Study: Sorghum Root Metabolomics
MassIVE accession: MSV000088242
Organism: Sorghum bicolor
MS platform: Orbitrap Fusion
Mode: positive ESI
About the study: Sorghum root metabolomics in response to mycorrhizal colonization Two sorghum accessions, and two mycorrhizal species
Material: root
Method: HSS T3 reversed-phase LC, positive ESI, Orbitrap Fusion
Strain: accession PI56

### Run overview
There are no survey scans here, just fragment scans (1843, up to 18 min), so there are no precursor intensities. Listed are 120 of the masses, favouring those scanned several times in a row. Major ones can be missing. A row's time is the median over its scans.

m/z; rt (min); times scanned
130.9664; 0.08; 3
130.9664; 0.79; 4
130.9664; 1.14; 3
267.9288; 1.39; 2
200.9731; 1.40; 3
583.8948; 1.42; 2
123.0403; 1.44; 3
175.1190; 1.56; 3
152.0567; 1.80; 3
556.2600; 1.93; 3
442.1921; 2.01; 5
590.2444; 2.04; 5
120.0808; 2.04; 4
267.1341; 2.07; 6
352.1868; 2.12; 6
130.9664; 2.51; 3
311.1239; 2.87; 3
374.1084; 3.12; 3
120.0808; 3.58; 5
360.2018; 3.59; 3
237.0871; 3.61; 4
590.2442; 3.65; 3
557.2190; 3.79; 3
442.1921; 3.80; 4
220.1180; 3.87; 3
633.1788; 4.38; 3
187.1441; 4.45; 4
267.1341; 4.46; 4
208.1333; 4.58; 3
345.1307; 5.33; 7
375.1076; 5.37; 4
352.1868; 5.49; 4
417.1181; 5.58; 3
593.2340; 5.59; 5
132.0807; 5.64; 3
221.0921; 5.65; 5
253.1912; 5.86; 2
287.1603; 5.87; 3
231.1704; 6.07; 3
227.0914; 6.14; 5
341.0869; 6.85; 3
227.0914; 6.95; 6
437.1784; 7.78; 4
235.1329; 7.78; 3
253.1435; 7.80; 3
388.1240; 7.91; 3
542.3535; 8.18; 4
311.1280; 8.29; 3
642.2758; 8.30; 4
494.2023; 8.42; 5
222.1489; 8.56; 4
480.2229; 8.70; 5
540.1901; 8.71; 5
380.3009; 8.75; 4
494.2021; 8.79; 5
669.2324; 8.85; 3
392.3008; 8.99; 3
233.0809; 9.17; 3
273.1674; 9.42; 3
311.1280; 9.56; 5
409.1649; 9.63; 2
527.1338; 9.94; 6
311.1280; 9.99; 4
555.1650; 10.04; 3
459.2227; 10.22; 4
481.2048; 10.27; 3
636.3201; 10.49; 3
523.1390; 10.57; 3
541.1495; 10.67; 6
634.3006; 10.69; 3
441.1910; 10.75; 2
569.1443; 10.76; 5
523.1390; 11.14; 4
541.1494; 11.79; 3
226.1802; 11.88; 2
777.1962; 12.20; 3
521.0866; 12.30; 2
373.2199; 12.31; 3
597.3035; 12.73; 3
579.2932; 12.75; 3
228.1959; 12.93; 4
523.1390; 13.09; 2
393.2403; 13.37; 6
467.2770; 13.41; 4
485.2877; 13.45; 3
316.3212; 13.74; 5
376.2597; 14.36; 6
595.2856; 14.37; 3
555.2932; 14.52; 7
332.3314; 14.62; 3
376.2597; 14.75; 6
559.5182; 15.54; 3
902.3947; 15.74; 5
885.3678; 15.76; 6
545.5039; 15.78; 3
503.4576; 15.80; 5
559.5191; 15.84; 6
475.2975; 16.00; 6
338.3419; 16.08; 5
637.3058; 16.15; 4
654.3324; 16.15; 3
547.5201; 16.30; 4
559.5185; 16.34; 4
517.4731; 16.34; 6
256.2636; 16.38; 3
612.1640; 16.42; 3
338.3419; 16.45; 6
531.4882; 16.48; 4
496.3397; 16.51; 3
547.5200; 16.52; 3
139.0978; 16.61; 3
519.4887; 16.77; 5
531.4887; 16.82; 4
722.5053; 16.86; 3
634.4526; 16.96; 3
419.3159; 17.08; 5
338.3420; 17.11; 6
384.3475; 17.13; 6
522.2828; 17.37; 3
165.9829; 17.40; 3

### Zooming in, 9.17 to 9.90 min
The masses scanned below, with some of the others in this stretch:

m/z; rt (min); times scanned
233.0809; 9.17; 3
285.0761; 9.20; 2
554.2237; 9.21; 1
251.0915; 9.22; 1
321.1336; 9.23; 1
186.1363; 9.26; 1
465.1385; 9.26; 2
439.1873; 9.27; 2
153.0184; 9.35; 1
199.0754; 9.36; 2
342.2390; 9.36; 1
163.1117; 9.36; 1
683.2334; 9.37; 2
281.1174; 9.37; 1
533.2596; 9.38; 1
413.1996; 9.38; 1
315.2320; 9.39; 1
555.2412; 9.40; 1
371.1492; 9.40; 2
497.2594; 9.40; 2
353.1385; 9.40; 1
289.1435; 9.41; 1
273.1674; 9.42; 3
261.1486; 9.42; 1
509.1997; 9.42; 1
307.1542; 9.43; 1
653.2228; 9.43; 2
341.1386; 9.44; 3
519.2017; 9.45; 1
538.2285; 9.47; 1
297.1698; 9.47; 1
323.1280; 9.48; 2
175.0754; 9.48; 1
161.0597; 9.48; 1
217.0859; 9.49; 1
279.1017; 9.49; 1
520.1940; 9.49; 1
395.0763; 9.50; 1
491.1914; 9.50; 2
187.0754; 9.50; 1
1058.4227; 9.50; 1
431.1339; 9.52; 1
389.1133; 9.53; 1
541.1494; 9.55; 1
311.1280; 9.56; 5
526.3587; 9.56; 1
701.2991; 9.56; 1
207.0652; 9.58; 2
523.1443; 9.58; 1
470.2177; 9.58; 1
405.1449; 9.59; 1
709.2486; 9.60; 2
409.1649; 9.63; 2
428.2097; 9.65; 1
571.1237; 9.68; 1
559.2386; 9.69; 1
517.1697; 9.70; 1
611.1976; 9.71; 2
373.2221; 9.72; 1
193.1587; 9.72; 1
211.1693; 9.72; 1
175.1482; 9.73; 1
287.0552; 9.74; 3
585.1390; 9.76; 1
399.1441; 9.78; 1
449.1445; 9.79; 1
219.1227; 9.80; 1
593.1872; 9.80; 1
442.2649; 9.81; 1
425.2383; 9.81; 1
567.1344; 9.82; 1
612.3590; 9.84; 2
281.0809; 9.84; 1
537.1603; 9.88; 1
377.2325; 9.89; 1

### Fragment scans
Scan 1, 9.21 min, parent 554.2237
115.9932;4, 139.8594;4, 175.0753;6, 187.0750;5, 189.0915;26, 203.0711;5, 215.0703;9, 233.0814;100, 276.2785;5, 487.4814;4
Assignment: The ion is C26H36NO12+. A better scan would help confirm this.

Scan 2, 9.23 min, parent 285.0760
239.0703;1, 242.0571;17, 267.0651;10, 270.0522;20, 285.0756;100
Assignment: [M+H]+ of C16H12O5; a weak lead is Acacetin, COc1ccc(-c2cc(=O)c3c(O)cc(O)cc3o2)cc1 or something close to it. Confidence 0.53.
Candidates for C16H12O5 [M+H]+, with the chance of each:
  Acacetin, COc1ccc(-c2cc(=O)c3c(O)cc(O)cc3o2)cc1 (21%)
  Genkwanin, COc1cc(O)c2c(=O)cc(-c3ccc(O)cc3)oc2c1 (8%)
  none of these (71%)
Fragment ions:
  239.0703 C15H11O3+ loss of CH2O2
  242.0571 C14H10O4+•
  267.0651 C16H11O4+ loss of H2O
  270.0522 C15H10O5+•
  285.0756 C16H13O5+ (precursor)

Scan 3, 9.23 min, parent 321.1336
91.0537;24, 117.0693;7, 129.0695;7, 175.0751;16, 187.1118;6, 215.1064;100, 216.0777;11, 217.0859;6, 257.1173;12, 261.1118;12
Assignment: Ion C17H21O6+, likely [M+H]+ of C17H20O6; structure open. Confidence 0.83.
Fragment ions:
  91.0537 C7H7+
  117.0693 C9H9+
  129.0695 C10H9+
  175.0751 C11H11O2+
  187.1118 C13H15O+
  215.1064 C14H15O2+
  216.0777 C13H12O3+•
  217.0859 C13H13O3+
  261.1118 C15H17O4+ loss of C2H4O2

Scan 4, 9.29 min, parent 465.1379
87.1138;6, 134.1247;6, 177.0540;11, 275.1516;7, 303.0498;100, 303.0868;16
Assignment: Ion C22H25O11+, likely [M+H]+ of C22H24O11; structure open. A better scan would help confirm this. Confidence 0.80.
Fragment ions:
  177.0540 C10H9O3+
  303.0498 C15H11O7+

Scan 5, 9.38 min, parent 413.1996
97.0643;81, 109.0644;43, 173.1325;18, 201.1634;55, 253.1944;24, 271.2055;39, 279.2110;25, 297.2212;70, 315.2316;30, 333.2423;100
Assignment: Ion C21H33O6S+, likely [M+H]+ of C21H32O6S; structure open. Confidence 0.99.
Fragment ions:
  97.0643 C6H9O+
  109.0644 C7H9O+
  173.1325 C13H17+
  201.1634 C15H21+
  253.1944 C19H25+
  271.2055 C19H27O+
  315.2316 C21H31O2+ loss of H2O4S

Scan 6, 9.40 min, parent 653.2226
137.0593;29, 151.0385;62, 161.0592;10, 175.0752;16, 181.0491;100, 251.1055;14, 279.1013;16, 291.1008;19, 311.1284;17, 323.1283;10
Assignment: Tentative composition C34H37O13+. Confidence 0.90.
Fragment ions:
  137.0593 C8H9O2+
  151.0385 C8H7O3+
  161.0592 C10H9O2+
  175.0752 C11H11O2+
  181.0491 C9H9O4+
  251.1055 C17H15O2+
  279.1013 C18H15O3+
  291.1008 C19H15O3+

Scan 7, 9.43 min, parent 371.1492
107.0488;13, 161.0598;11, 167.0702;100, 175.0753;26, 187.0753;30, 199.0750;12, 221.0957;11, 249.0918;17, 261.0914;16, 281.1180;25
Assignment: Tentative composition C21H23O6+. Confidence 0.88.
Candidates for C21H24O7 [M+H-H2O]+, with the chance of each:
  Simulanol, COc1cc(C2Oc3c(OC)cc(C=CCO)cc3C2CO)cc(OC)c1O (20%)
  none of these (80%)
Fragment ions:
  107.0488 C7H7O+
  161.0598 C10H9O2+
  167.0702 C9H11O3+
  175.0753 C11H11O2+
  187.0753 C12H11O2+
  199.0750 C13H11O2+
  221.0957 C16H13O+

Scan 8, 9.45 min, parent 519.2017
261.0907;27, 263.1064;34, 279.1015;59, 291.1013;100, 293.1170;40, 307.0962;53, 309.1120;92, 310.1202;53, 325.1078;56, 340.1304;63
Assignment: Tentative composition C30H31O8+. Confidence 0.88.
Fragment ions:
  261.0907 C18H13O2+
  263.1064 C18H15O2+
  279.1015 C18H15O3+
  291.1013 C19H15O3+
  293.1170 C19H17O3+
  307.0962 C19H15O4+

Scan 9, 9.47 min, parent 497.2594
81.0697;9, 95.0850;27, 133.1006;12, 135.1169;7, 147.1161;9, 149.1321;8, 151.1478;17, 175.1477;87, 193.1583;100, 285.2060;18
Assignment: Ion C22H41O12+, likely [M+H]+ of C22H40O12; structure open. Confidence 0.89.
Fragment ions:
  81.0697 C6H9+
  95.0850 C7H11+
  133.1006 C10H13+
  135.1169 C10H15+
  147.1161 C11H15+
  149.1321 C11H17+
  151.1478 C11H19+
  175.1477 C13H19+
  193.1583 C13H21O+
  285.2060 C16H29O4+

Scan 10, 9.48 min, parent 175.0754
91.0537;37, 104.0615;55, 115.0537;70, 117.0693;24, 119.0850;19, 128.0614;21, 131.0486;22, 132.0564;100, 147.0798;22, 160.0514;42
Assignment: The ion is C11H11O2+. Confidence 1.00.
Fragment ions:
  91.0537 C7H7+ loss of C4H4O2
  104.0615 C8H8+•
  115.0537 C9H7+ loss of C2H4O2
  117.0693 C9H9+ loss of C2H2O2
  119.0850 C9H11+ loss of C2O2
  128.0614 C10H8+•
  131.0486 C9H7O+ loss of C2H4O
  132.0564 C9H8O+•
  147.0798 C10H11O+ loss of CO
  160.0514 C10H8O2+•

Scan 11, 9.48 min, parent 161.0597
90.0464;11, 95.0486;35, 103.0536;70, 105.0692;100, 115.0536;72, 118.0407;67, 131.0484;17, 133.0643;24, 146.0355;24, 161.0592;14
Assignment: The ion is C10H9O2+. Confidence 1.00.
Fragment ions:
  90.0464 C7H6+•
  95.0486 C6H7O+ loss of C4H2O
  103.0536 C8H7+ loss of C2H2O2
  105.0692 C8H9+ loss of C2O2
  115.0536 C9H7+ loss of CH2O2
  118.0407 C8H6O+•
  131.0484 C9H7O+ loss of CH2O
  133.0643 C9H9O+ loss of CO
  146.0355 C9H6O2+•
  161.0592 C10H9O2+ (precursor)

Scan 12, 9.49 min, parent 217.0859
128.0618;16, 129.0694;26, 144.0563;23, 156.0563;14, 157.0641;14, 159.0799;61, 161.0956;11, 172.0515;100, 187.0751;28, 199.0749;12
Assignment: The ion is C13H13O3+. May be an in-source fragment. Confidence 1.00.
Fragment ions:
  128.0618 C10H8+•
  129.0694 C10H9+ loss of C3H4O3
  144.0563 C10H8O+•
  156.0563 C11H8O+•
  157.0641 C11H9O+ loss of C2H4O2
  159.0799 C11H11O+ loss of C2H2O2
  161.0956 C11H13O+ loss of C2O2
  172.0515 C11H8O2+•
  187.0751 C12H11O2+ loss of CH2O
  199.0749 C13H11O2+ loss of H2O

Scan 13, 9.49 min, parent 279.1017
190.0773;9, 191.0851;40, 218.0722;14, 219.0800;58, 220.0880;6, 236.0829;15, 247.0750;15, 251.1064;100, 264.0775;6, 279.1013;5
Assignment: The ion is C18H15O3+. Confidence 1.00.
Fragment ions:
  191.0851 C15H11+ loss of C3H4O3
  218.0722 C16H10O+•
  219.0800 C16H11O+ loss of C2H4O2
  236.0829 C16H12O2+•
  247.0750 C17H11O2+ loss of CH4O
  251.1064 C17H15O2+ loss of CO
  279.1013 C18H15O3+ (precursor)

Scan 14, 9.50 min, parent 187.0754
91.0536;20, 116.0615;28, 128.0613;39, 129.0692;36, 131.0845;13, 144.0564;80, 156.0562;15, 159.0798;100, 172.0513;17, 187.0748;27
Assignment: The ion is C12H11O2+. Confidence 1.00.
Fragment ions:
  91.0536 C7H7+ loss of C5H4O2
  116.0615 C9H8+•
  128.0613 C10H8+•
  129.0692 C10H9+ loss of C2H2O2
  131.0845 C10H11+ loss of C2O2
  144.0564 C10H8O+•
  156.0562 C11H8O+•
  159.0798 C11H11O+ loss of CO
  172.0513 C11H8O2+•
  187.0748 C12H11O2+ (precursor)

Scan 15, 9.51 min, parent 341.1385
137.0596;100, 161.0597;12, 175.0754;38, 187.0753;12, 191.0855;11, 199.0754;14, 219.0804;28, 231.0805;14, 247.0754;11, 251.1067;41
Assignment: The ion is C20H21O5+. Confidence 1.00.
Candidates for C20H22O6 [M+H-H2O]+, with the chance of each:
  Dehydrodiconiferyl alcohol, COc1cc(C2Oc3c(OC)cc(C=CCO)cc3C2CO)ccc1O (10%)
  COc1cc(C2Oc3cc(C=CCO)cc(OC)c3C2CO)ccc1O (3%)
  none of these (87%)
Fragment ions:
  137.0596 C8H9O2+
  161.0597 C10H9O2+
  175.0754 C11H11O2+
  187.0753 C12H11O2+
  191.0855 C15H11+
  199.0754 C13H11O2+
  219.0804 C16H11O+
  231.0805 C17H11O+
  247.0754 C17H11O2+
  251.1067 C17H15O2+ loss of C3H6O3

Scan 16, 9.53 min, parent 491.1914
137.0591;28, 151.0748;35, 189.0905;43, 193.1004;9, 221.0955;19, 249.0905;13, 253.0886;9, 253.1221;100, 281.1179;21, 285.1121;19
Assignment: Tentative composition C25H31O10+. Confidence 0.78.
Fragment ions:
  137.0591 C8H9O2+
  151.0748 C9H11O2+
  189.0905 C12H13O2+
  193.1004 C15H13+
  221.0955 C16H13O+
  249.0905 C17H13O2+
  253.1221 C17H17O2+

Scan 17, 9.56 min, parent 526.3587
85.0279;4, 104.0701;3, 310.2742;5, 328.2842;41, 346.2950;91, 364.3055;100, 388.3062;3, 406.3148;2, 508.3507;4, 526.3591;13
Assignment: Ion C25H52NO10+, likely [M+H]+ of C25H51NO10; structure open. Confidence 0.93.
Fragment ions:
  328.2842 C19H38NO3+
  364.3055 C19H42NO5+
  526.3591 C25H52NO10+ (precursor)

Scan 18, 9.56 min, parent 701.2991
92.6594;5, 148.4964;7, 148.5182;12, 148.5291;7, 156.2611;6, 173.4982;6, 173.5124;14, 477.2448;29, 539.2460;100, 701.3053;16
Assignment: Ion C31H50NaO16+, likely [M+Na]+ of C31H50O16; structure open. Confidence 0.99.
Fragment ions:
  477.2448 C24H38NaO8+
  539.2460 C27H39O11+

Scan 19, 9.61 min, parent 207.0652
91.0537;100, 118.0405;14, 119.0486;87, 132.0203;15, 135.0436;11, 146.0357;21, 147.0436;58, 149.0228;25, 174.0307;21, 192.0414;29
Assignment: The ion is C11H11O4+. Confidence 1.00. Class: Cinnamic acids and derivatives.
Fragment ions:
  91.0537 C7H7+
  118.0405 C8H6O+•
  119.0486 C8H7O+ loss of C3H4O3
  135.0436 C8H7O2+ loss of C3H4O2
  146.0357 C9H6O2+•
  147.0436 C9H7O2+ loss of C2H4O2
  149.0228 C8H5O3+ loss of C3H6O
  174.0307 C10H6O3+•
  192.0414 C10H8O4+•

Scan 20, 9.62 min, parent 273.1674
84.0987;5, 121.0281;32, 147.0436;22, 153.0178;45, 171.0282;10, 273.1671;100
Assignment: Tentative composition C18H23O2+. The selected precursor is its M+2 isotope peak.

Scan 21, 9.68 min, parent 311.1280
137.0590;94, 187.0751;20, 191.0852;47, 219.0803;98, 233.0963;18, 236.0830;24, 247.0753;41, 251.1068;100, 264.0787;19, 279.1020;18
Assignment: The ion is C19H19O4+. Confidence 1.00.
Fragment ions:
  137.0590 C8H9O2+
  187.0751 C12H11O2+
  191.0852 C15H11+
  219.0803 C16H11O+ loss of C3H8O3
  236.0830 C16H12O2+•
  247.0753 C17H11O2+

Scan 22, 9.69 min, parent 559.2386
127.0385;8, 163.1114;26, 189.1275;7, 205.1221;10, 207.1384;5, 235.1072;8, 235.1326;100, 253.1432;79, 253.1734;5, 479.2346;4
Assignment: The ion is C26H39O13+. Confidence 0.99.
Fragment ions:
  127.0385 C6H7O3+
  163.1114 C11H15O+
  189.1275 C13H17O+
  205.1221 C13H17O2+
  235.1326 C14H19O3+
  253.1432 C14H21O4+

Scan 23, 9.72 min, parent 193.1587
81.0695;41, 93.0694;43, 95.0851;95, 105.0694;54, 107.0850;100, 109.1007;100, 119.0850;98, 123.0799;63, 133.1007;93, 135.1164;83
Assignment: The ion is C13H21O+. Confidence 1.00.
Fragment ions:
  81.0695 C6H9+
  93.0694 C7H9+
  95.0851 C7H11+ loss of C6H10O
  105.0694 C8H9+ loss of C5H12O
  107.0850 C8H11+ loss of C5H10O
  109.1007 C8H13+ loss of C5H8O
  119.0850 C9H11+ loss of C4H10O
  123.0799 C8H11O+ loss of C5H10
  133.1007 C10H13+ loss of C3H8O
  135.1164 C10H15+ loss of C3H6O

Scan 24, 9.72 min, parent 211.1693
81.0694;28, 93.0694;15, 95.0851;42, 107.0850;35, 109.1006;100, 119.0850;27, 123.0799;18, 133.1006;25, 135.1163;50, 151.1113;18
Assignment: The ion is C13H23O2+. Confidence 1.00.
Fragment ions:
  81.0694 C6H9+
  93.0694 C7H9+
  95.0851 C7H11+
  107.0850 C8H11+
  109.1006 C8H13+
  123.0799 C8H11O+ loss of C5H12O
  133.1006 C10H13+
  135.1163 C10H15+ loss of C3H8O2
  151.1113 C10H15O+ loss of C3H8O

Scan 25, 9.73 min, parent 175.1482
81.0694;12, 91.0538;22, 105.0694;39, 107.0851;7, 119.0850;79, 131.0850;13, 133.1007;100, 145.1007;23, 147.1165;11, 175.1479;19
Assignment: The ion is C13H19+. Confidence 1.00.
Fragment ions:
  81.0694 C6H9+ loss of C7H10
  91.0538 C7H7+ loss of C6H12
  105.0694 C8H9+ loss of C5H10
  107.0851 C8H11+ loss of C5H8
  119.0850 C9H11+ loss of C4H8
  131.0850 C10H11+ loss of C3H8
  133.1007 C10H13+ loss of C3H6
  145.1007 C11H13+ loss of C2H6
  147.1165 C11H15+ loss of C2H4
  175.1479 C13H19+ (precursor)

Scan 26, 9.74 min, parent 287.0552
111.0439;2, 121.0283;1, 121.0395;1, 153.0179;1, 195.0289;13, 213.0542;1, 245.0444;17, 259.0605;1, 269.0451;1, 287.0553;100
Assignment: The ion is C15H11O6+. Confidence 1.00.
Fragment ions:
  153.0179 C7H5O4+
  195.0289 C9H7O5+ loss of C6H4O
  213.0542 C13H9O3+ loss of C2H2O3
  245.0444 C13H9O5+ loss of C2H2O
  287.0553 C15H11O6+ (precursor)

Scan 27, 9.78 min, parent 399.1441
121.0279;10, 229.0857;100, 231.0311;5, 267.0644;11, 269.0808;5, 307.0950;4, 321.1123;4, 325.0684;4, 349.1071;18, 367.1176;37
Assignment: Tentative composition C22H23O7+. Confidence 0.55.
Fragment ions:
  121.0279 C7H5O2+
  229.0857 C14H13O3+
  267.0644 C16H11O4+
  269.0808 C16H13O4+
  307.0950 C19H15O4+ loss of C3H8O3

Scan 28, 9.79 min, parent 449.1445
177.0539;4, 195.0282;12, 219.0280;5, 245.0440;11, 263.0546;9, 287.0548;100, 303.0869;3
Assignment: The ion is C22H25O10+. Confidence 0.99.
Fragment ions:
  195.0282 C9H7O5+
  219.0280 C11H7O5+
  245.0440 C13H9O5+
  263.0546 C13H11O6+
  287.0548 C15H11O6+

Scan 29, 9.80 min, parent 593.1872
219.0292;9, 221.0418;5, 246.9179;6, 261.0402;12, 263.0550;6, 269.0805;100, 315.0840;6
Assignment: [M+H]+ of C28H32O14; a weak lead is COc1ccc(-c2coc3cc(OC4OC(CO)C(O)C(OC5OC(CO)C(O)C(O)C5O)C4O)ccc3c2=O)cc1 or something close to it. Confidence 0.55.
Candidates for C28H32O14 [M+H]+, with the chance of each:
  COc1ccc(-c2coc3cc(OC4OC(CO)C(O)C(OC5OC(CO)C(O)C(O)C5O)C4O)ccc3c2=O)cc1 (17%)
  COc1ccc(-c2coc3cc(OC4OC(COC5OC(CO)C(O)C(O)C5O)C(O)C(O)C4O)ccc3c2=O)cc1 (5%)
  none of these (78%)
Fragment ions:
  263.0550 C13H11O6+
  269.0805 C16H13O4+

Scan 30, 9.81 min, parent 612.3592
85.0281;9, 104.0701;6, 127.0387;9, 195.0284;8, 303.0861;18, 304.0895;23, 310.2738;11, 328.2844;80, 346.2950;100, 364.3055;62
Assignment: Ion C28H54NO13+, likely [M+H]+ of C28H53NO13; structure open. Confidence 0.84.
Fragment ions:
  85.0281 C4H5O2+
  104.0701 C4H10NO2+
  127.0387 C6H7O3+
  195.0284 C9H7O5+
  303.0861 C16H15O6+
  310.2738 C19H36NO2+
  328.2844 C19H38NO3+
  364.3055 C19H42NO5+

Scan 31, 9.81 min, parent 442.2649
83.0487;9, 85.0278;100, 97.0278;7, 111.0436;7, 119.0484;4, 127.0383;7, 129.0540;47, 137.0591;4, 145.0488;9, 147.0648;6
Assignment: Ion C19H40NO10+, likely [M+NH4]+ of C19H36O10; structure open. Confidence 0.99.
Fragment ions:
  83.0487 C5H7O+
  85.0278 C4H5O2+
  97.0278 C5H5O2+
  111.0436 C6H7O2+
  127.0383 C6H7O3+
  129.0540 C6H9O3+
  137.0591 C8H9O2+
  145.0488 C6H9O4+
  147.0648 C6H11O4+

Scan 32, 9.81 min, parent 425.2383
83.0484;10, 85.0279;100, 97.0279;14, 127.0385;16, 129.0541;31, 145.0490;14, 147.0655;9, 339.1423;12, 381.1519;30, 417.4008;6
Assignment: Comes out with scan 31, and together they fit one molecule, C19H36O10, as [M+NH4]+ there and [M+H]+ here. So this ion is probably C19H37O10+.
Fragment ions:
  83.0484 C5H7O+
  85.0279 C4H5O2+
  97.0279 C5H5O2+
  127.0385 C6H7O3+
  129.0541 C6H9O3+
  145.0490 C6H9O4+
  147.0655 C6H11O4+

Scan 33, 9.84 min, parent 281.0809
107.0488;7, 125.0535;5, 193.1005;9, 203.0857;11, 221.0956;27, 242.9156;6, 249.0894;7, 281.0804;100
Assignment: Tentative composition C17H13O4+. Confidence 0.73.
Fragment ions:
  107.0488 C7H7O+
  193.1005 C15H13+ loss of C2O4
  203.0857 C16H11+ loss of CH2O4
  281.0804 C17H13O4+ (precursor)

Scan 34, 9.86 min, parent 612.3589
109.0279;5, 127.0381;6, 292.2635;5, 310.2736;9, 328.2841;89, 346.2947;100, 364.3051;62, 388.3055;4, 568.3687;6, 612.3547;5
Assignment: Ion C28H54NO13+, likely [M+H]+ of C28H53NO13; structure open. Confidence 0.86.
Fragment ions:
  109.0279 C6H5O2+
  127.0381 C6H7O3+
  310.2736 C19H36NO2+
  328.2841 C19H38NO3+
  346.2947 C19H40NO4+
  364.3051 C19H42NO5+
  568.3687 C27H54NO11+ loss of CO2
  612.3547 C28H54NO13+ (precursor)

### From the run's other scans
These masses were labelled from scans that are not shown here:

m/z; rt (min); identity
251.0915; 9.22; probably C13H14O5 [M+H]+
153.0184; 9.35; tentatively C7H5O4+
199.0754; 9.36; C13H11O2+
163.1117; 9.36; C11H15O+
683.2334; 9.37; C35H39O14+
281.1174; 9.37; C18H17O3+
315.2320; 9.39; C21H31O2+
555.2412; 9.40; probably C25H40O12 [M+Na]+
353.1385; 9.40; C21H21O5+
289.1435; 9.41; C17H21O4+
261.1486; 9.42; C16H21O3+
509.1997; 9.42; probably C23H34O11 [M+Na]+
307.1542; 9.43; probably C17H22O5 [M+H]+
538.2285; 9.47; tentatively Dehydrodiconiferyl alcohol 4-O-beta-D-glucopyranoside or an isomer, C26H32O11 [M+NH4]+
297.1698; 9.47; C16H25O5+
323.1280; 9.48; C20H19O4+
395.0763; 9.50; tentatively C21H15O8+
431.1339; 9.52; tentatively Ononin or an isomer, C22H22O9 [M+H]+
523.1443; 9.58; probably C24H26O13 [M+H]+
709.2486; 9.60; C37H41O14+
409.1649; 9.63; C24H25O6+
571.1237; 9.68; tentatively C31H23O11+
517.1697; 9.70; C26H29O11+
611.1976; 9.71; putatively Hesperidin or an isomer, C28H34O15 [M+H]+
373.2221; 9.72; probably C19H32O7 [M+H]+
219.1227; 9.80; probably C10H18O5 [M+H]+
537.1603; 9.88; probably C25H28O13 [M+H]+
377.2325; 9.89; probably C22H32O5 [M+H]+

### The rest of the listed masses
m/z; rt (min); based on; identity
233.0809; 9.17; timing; probably [M+H-H2O]+ of the molecule that gives 251.0915 (C13H14O5)
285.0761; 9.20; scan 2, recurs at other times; tentatively Acacetin or an isomer, C16H12O5 [M+H]+ (perhaps background, or a peak's tail)
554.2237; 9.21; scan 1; probably C26H36NO12+
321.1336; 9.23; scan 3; probably C17H20O6 [M+H]+
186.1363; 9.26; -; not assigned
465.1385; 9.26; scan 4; probably C22H24O11 [M+H]+
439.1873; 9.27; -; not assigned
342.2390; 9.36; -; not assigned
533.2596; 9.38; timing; probably [M+H]+ of the molecule that gives 555.2412 (C25H40O12)
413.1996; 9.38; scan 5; probably C21H32O6S [M+H]+
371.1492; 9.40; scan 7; tentatively C21H23O6+
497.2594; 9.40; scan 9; probably C22H40O12 [M+H]+
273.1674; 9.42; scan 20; perhaps an isotope peak of C18H23O2+
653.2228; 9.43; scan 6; tentatively C34H37O13+
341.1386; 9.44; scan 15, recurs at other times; C20H21O5+ (perhaps background, or a peak's tail)
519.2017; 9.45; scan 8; tentatively C30H31O8+
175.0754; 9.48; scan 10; C11H11O2+
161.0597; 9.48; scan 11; C10H9O2+
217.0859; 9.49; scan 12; C13H13O3+
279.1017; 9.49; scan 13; C18H15O3+
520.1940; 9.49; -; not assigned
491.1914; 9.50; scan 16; tentatively C25H31O10+
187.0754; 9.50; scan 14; C12H11O2+
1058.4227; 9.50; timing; probably [2M+NH4]+ of the molecule that gives 538.2285 (C26H32O11)
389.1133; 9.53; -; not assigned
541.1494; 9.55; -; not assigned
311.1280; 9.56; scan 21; C19H19O4+
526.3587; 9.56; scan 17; probably C25H51NO10 [M+H]+
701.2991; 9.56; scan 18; probably C31H50O16 [M+Na]+
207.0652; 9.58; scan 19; C11H11O4+
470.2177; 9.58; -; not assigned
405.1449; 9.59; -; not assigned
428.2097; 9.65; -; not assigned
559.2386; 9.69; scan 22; C26H39O13+
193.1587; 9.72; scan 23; C13H21O+
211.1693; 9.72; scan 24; C13H23O2+
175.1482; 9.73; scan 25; C13H19+
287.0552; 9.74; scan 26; C15H11O6+
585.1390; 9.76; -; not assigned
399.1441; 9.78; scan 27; tentatively C22H23O7+
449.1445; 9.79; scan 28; C22H25O10+
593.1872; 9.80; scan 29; tentatively COc1ccc(-c2coc3cc(OC4OC(CO)C(O)C(OC5OC(CO)C(O)C(O)C5O)C4O)ccc3c2=O)cc1 or an isomer, C28H32O14 [M+H]+
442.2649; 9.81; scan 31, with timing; probably [M+NH4]+ of the molecule that gives 425.2383 (C19H36O10)
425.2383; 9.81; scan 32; probably C19H36O10 [M+H]+
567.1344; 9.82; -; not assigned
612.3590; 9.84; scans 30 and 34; probably C28H53NO13 [M+H]+
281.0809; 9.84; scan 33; tentatively C17H13O4+

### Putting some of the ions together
- At 9.22 min, 2 masses probably come from one molecule, C13H14O5: 251.0915 [M+H]+ and 233.0809 [M+H-H2O]+.
- At 9.40 min, 2 masses probably come from one molecule, C25H40O12: 555.2412 [M+Na]+ and 533.2596 [M+H]+.
- At 9.47 min, 2 masses probably come from one molecule, tentatively Dehydrodiconiferyl alcohol 4-O-beta-D-glucopyranoside or an isomer (C26H32O11): 538.2285 [M+NH4]+ and 1058.4227 [2M+NH4]+.
- At 9.81 min, 2 masses probably come from one molecule, C19H36O10: 425.2383 [M+H]+ and 442.2649 [M+NH4]+.